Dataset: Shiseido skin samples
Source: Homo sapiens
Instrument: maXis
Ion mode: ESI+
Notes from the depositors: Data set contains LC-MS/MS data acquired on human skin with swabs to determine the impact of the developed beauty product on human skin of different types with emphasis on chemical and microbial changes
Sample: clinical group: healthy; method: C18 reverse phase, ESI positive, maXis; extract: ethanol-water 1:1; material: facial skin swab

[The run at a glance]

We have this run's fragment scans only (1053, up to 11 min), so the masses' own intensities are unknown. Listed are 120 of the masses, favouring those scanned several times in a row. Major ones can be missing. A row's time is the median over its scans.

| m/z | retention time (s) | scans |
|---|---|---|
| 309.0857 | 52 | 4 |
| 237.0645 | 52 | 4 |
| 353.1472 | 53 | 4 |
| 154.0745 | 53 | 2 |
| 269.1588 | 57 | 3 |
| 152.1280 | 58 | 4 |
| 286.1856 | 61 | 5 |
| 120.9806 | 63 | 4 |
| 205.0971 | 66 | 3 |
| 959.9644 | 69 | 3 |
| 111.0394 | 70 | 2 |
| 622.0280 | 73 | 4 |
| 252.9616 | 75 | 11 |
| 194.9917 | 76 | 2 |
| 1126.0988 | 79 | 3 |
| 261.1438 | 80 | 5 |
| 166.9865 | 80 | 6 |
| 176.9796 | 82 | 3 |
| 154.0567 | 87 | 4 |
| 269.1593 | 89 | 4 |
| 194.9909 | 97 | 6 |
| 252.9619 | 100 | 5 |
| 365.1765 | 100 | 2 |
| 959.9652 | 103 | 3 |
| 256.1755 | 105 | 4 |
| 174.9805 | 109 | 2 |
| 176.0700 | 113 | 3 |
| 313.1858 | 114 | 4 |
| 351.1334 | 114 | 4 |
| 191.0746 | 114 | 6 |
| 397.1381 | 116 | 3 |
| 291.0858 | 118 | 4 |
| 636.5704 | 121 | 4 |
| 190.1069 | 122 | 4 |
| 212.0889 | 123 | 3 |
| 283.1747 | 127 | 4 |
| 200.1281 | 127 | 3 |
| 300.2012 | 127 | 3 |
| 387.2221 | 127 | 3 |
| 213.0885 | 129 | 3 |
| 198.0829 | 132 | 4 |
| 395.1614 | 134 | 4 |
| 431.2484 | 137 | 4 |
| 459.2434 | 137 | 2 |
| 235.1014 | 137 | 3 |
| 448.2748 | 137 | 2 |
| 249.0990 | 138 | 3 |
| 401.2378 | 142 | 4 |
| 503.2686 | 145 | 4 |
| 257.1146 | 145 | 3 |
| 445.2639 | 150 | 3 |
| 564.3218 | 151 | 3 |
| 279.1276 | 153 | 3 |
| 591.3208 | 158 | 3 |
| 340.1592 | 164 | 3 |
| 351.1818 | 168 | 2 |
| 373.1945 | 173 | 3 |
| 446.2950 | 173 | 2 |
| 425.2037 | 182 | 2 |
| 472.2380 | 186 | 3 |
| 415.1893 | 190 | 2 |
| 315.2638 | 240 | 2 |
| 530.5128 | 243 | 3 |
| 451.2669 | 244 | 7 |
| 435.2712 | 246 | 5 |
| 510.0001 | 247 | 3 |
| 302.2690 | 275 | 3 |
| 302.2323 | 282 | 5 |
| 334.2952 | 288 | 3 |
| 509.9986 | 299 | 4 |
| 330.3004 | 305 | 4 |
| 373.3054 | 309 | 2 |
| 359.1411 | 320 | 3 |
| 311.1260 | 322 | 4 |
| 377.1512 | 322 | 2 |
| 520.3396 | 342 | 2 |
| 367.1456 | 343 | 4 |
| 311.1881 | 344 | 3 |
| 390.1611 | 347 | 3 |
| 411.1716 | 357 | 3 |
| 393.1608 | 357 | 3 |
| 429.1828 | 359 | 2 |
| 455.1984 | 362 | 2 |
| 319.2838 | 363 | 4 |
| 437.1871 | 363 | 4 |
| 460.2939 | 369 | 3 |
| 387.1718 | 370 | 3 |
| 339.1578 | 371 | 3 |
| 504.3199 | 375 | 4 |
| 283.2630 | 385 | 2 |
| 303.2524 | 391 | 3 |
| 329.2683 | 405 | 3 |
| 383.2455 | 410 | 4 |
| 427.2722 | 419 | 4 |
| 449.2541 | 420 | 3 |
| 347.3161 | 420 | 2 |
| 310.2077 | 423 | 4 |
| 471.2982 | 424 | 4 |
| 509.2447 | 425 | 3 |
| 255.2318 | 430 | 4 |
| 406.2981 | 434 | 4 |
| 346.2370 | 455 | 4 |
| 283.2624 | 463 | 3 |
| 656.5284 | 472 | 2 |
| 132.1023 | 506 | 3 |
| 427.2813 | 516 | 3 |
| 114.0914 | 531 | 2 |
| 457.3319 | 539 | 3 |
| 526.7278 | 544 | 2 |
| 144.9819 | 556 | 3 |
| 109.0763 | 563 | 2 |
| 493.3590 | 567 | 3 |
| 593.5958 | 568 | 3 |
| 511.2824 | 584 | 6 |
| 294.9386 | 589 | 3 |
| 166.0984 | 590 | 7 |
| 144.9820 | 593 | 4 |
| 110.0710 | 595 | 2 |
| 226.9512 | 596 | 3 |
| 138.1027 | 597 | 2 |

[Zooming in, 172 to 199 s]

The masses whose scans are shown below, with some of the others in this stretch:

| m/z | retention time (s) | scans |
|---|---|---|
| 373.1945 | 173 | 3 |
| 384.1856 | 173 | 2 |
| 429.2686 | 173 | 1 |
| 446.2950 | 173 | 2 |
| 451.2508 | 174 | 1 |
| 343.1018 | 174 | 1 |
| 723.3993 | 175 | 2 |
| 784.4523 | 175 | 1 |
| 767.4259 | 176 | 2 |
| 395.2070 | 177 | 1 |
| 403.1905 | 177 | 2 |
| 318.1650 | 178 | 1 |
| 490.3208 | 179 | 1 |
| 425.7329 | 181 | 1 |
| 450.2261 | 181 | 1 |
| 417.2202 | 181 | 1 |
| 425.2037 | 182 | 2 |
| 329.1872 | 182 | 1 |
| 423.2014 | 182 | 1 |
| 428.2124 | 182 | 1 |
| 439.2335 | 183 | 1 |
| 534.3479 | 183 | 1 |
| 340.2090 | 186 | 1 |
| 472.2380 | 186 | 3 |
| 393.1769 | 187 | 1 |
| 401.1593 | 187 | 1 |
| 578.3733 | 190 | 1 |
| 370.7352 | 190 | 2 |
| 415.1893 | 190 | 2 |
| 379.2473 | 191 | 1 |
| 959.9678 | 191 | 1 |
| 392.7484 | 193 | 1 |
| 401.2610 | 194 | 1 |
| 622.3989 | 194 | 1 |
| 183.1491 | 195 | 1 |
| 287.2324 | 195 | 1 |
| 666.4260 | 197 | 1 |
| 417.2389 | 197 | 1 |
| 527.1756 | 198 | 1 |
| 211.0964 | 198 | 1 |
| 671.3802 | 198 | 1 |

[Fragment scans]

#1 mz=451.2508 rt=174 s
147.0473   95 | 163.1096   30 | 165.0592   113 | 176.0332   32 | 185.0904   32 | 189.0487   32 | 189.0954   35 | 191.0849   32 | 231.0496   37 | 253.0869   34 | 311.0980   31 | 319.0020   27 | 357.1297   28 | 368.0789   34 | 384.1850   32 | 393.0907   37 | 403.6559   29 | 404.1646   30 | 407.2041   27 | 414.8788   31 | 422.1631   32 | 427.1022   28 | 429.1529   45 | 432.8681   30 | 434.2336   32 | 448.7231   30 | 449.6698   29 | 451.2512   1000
Ion formula C19H40NaO10+; adduct and structure open. Another ion of the same compound would help confirm this.

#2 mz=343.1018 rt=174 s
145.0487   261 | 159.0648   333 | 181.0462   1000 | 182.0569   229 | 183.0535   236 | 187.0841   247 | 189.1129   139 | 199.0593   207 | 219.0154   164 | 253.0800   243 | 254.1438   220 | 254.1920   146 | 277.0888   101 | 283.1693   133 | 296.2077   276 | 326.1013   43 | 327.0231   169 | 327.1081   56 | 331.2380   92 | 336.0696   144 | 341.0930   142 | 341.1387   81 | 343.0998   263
Tentative composition C15H19O9+. A better scan would help confirm this. Some main peaks are unassigned, so the spectrum may be mixed.

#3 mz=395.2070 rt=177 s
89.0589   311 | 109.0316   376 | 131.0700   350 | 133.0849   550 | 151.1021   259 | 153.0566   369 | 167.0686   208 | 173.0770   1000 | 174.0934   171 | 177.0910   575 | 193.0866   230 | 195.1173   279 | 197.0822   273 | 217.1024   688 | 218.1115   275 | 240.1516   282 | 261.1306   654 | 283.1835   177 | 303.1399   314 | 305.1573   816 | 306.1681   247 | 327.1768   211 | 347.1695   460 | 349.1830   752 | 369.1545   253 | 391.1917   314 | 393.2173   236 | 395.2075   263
Tentative composition C19H32NaO7+. Another ion of the same compound would help confirm this.

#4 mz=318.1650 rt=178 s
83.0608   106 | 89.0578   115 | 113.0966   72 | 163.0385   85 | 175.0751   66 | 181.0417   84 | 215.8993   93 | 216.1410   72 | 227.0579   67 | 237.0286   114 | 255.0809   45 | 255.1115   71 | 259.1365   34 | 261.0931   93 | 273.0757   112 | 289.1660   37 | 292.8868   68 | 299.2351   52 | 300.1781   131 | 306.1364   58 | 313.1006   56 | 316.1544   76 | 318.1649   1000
Tentative composition C16H25NNaO4+. Another ion of the same compound would help confirm this.

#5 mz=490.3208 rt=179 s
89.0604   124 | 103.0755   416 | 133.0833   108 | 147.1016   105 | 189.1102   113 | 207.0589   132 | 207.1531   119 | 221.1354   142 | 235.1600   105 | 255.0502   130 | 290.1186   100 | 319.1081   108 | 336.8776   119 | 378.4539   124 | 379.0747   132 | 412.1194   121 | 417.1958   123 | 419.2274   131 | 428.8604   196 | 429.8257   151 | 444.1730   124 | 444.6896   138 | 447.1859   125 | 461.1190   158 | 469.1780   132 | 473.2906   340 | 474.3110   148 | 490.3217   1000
Assigned product ions: 473.2906 C21H45O11+, 103.0755 C5H11O2+, 89.0604 C4H9O2+. Tentative composition C21H48NO11+.

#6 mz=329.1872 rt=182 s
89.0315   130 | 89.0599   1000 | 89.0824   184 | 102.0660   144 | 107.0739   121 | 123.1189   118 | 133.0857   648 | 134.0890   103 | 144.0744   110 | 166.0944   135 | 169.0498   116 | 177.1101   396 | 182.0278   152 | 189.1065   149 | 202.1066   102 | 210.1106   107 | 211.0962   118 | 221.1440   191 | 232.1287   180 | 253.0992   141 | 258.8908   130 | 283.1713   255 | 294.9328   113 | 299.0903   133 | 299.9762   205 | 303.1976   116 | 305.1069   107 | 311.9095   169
Tentative composition C19H25N2O3+. A better scan would help confirm this. Some main peaks are unassigned, so the spectrum may be mixed.

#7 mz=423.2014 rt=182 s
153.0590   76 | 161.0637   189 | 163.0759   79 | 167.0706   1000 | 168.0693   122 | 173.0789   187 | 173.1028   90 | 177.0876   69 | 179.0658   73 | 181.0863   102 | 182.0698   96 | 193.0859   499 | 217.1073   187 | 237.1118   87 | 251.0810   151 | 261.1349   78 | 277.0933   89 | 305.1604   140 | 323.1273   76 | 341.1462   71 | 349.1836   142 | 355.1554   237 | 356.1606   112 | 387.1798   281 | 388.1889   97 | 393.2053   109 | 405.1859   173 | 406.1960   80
Assigned product ions: 387.1798 C22H27O6+, 193.0859 C11H13O3+, 167.0706 C9H11O3+. Likely formula C22H30O8 ([M+H]+, ion C22H31O8+).
Chance of each structure for C22H30O8 [M+H]+:
- 5,5'-Dimethoxysecoisolariciresinol, COc1cc(CC(CO)C(CO)Cc2cc(OC)c(O)c(OC)c2)cc(OC)c1O 0.38
- something else 0.62

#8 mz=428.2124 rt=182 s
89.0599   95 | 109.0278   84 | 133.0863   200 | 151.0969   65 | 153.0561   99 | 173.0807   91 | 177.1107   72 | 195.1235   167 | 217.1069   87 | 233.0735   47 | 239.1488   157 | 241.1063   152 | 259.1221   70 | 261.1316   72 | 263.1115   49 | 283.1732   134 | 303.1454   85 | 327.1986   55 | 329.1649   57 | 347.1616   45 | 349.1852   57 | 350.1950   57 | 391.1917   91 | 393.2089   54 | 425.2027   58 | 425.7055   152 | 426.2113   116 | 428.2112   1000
Low-mass fragments fit 89.0599 C4H9O2+.

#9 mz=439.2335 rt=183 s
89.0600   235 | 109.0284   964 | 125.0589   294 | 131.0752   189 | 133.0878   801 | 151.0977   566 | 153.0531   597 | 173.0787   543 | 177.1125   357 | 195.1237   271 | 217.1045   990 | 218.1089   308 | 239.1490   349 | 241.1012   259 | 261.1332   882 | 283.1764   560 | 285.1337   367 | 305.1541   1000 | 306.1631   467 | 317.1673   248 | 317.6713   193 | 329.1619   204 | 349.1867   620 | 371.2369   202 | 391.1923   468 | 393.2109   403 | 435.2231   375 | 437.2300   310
Low-mass fragments fit 89.0600 C4H9O2+.

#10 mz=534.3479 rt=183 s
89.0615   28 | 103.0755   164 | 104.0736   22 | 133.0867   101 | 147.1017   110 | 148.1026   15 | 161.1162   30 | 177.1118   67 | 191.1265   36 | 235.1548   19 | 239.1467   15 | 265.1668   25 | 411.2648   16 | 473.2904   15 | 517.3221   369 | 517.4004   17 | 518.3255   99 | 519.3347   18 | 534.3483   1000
Peaks explained: 517.3221 C23H49O12+, 147.1017 C7H15O3+, 133.0867 C6H13O3+, 103.0755 C5H11O2+. Tentatively COCCOCCOCCOCCOCCOCCOCCOCCOCCOCCOCCO (C23H48O12, [M+NH4]+).
Chance of each structure for C23H48O12 [M+NH4]+:
- COCCOCCOCCOCCOCCOCCOCCOCCOCCOCCOCCO 0.51
- something else 0.49

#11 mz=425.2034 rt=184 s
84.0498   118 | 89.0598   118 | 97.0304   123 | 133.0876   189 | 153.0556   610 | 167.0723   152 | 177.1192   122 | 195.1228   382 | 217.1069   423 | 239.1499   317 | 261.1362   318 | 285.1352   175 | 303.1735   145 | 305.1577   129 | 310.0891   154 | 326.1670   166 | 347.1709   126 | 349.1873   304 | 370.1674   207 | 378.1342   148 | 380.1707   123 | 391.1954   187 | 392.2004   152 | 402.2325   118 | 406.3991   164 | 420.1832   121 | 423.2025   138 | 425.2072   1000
Low-mass fragments fit 97.0304 C5H5O2+, 89.0598 C4H9O2+.

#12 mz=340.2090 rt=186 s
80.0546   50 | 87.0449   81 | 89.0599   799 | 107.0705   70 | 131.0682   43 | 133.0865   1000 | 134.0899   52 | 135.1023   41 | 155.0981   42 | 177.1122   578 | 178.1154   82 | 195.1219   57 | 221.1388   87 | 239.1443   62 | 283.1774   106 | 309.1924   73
Low-mass fragments fit 89.0599 C4H9O2+, 87.0449 C4H7O2+.

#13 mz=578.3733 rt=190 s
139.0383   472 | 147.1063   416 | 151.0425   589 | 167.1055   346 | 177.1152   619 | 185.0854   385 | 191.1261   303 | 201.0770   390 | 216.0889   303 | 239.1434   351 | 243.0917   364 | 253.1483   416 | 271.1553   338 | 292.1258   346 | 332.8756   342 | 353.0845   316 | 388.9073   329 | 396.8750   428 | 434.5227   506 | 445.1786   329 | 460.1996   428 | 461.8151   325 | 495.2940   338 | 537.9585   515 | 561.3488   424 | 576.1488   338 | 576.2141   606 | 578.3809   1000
Tentative composition C25H56NO13+. A better scan would help confirm this.

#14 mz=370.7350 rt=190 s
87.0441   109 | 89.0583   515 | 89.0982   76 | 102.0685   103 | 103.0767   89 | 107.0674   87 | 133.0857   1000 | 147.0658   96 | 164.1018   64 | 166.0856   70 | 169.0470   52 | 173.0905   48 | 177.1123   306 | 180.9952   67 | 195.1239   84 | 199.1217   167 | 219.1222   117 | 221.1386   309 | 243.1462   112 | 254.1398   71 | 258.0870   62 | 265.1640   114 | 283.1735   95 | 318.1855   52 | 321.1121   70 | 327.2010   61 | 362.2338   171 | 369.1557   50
Low-mass fragments fit 89.0583 C4H9O2+, 87.0441 C4H7O2+.

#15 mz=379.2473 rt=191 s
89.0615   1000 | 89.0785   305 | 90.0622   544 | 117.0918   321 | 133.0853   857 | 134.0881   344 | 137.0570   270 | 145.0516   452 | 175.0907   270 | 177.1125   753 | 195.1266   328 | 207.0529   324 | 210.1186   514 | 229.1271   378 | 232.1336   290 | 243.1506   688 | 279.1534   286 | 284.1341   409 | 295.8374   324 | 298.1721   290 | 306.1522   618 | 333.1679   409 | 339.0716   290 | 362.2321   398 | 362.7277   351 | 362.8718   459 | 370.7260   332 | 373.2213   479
Tentative composition C22H35O5+. Some main peaks are unassigned, so the spectrum may be mixed.

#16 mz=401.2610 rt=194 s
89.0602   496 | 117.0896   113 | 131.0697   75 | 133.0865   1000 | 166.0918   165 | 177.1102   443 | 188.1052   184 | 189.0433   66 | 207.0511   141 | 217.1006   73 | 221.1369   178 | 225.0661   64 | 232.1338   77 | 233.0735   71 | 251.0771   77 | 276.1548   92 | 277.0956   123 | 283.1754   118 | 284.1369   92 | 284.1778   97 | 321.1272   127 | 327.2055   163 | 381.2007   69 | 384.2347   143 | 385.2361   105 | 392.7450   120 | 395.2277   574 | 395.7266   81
Neutral losses: NH3 to 384.2347. Low-mass fragments fit 89.0602 C4H9O2+.

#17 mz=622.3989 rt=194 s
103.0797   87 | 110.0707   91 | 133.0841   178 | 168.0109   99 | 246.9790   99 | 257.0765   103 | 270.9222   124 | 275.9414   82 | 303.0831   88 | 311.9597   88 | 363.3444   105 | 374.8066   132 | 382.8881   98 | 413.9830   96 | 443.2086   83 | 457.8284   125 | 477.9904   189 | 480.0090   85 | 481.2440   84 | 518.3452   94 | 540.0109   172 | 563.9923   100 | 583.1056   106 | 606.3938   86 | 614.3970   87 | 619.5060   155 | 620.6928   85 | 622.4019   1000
Tentative composition C27H60NO14+. A better scan would help confirm this.

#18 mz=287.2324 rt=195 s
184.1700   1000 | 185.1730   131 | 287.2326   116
[M+H]+ of C15H30N2O3, probably carboxymethyl-dimethyl-[3-(octanoylamino)propyl]azanium, CCCCCCCC(=O)NCCC[N+](C)(C)CC(=O)[O-].
Chance of each structure for C15H30N2O3 [M+H]+:
- carboxymethyl-dimethyl-[3-(octanoylamino)propyl]azanium, CCCCCCCC(=O)NCCC[N+](C)(C)CC(=O)[O-] 0.82
- something else 0.18

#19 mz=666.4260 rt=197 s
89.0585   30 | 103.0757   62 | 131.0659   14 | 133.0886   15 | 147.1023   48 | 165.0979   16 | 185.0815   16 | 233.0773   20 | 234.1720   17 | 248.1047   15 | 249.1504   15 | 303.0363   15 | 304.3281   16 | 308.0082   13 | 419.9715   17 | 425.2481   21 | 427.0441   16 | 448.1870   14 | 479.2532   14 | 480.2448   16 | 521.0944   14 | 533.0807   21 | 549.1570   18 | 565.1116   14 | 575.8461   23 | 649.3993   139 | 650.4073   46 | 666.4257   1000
Tentative composition C29H64NO15+. A better scan would help confirm this.
Chance of each structure for C29H60O15 [M+NH4]+:
- COCCOCCOCCOCCOCCOCCOCCOCCOCCOCCOCCOCCOCCOCCO 0.31
- something else 0.69

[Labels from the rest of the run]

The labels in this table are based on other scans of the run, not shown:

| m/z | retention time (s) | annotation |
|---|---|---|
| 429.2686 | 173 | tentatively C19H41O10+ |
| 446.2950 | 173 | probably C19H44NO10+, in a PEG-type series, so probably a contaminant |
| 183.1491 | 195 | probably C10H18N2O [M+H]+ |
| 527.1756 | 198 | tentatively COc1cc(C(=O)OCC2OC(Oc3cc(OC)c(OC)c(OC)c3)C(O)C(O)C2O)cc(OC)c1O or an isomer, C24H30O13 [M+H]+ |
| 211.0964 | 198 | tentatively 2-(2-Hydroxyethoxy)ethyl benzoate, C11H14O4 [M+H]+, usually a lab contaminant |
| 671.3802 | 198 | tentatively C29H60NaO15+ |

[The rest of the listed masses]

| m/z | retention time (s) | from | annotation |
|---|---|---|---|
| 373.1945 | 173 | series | likely an ethoxylated polymer, in a series with steps of C2H4O |
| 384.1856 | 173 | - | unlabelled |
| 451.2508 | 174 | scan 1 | probably C19H40NaO10+ |
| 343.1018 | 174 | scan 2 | tentatively C15H19O9+ (the spectrum may be mixed) |
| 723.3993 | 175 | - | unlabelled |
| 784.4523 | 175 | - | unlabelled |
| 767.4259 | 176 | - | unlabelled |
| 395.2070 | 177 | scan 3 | tentatively C19H32NaO7+, in a PEG-type series, so probably a contaminant |
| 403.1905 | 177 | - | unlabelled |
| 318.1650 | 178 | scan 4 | tentatively C16H25NNaO4+ |
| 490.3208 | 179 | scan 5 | tentatively C21H48NO11+, in a PEG-type series, so probably a contaminant |
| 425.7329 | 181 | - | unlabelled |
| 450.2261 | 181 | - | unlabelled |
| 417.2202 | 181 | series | likely an ethoxylated polymer, in a series with steps of C2H4O |
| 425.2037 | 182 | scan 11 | unlabelled |
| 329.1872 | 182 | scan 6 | tentatively C19H25N2O3+ (the spectrum may be mixed) |
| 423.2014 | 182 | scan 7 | probably C22H30O8 [M+H]+ |
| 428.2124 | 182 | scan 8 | unlabelled |
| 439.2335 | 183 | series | likely an ethoxylated polymer, in a series with steps of C2H4O |
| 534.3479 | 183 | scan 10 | tentatively COCCOCCOCCOCCOCCOCCOCCOCCOCCOCCOCCO, C23H48O12 [M+NH4]+, usually a lab contaminant |
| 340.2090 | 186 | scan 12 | unlabelled |
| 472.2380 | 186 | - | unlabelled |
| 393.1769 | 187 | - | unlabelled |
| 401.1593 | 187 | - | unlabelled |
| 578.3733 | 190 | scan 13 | tentatively C25H56NO13+, in a PEG-type series, so probably a contaminant |
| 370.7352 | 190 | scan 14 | unlabelled |
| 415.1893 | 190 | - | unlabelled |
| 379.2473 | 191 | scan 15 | tentatively C22H35O5+ (the spectrum may be mixed) |
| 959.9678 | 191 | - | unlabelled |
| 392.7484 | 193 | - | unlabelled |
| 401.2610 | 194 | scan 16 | unlabelled |
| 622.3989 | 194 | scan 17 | tentatively C27H60NO14+, in a PEG-type series, so probably a contaminant |
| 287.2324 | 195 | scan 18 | likely carboxymethyl-dimethyl-[3-(octanoylamino)propyl]azanium, C15H30N2O3 [M+H]+, usually a lab contaminant |
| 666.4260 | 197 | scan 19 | tentatively C29H64NO15+, in a PEG-type series, so probably a contaminant |
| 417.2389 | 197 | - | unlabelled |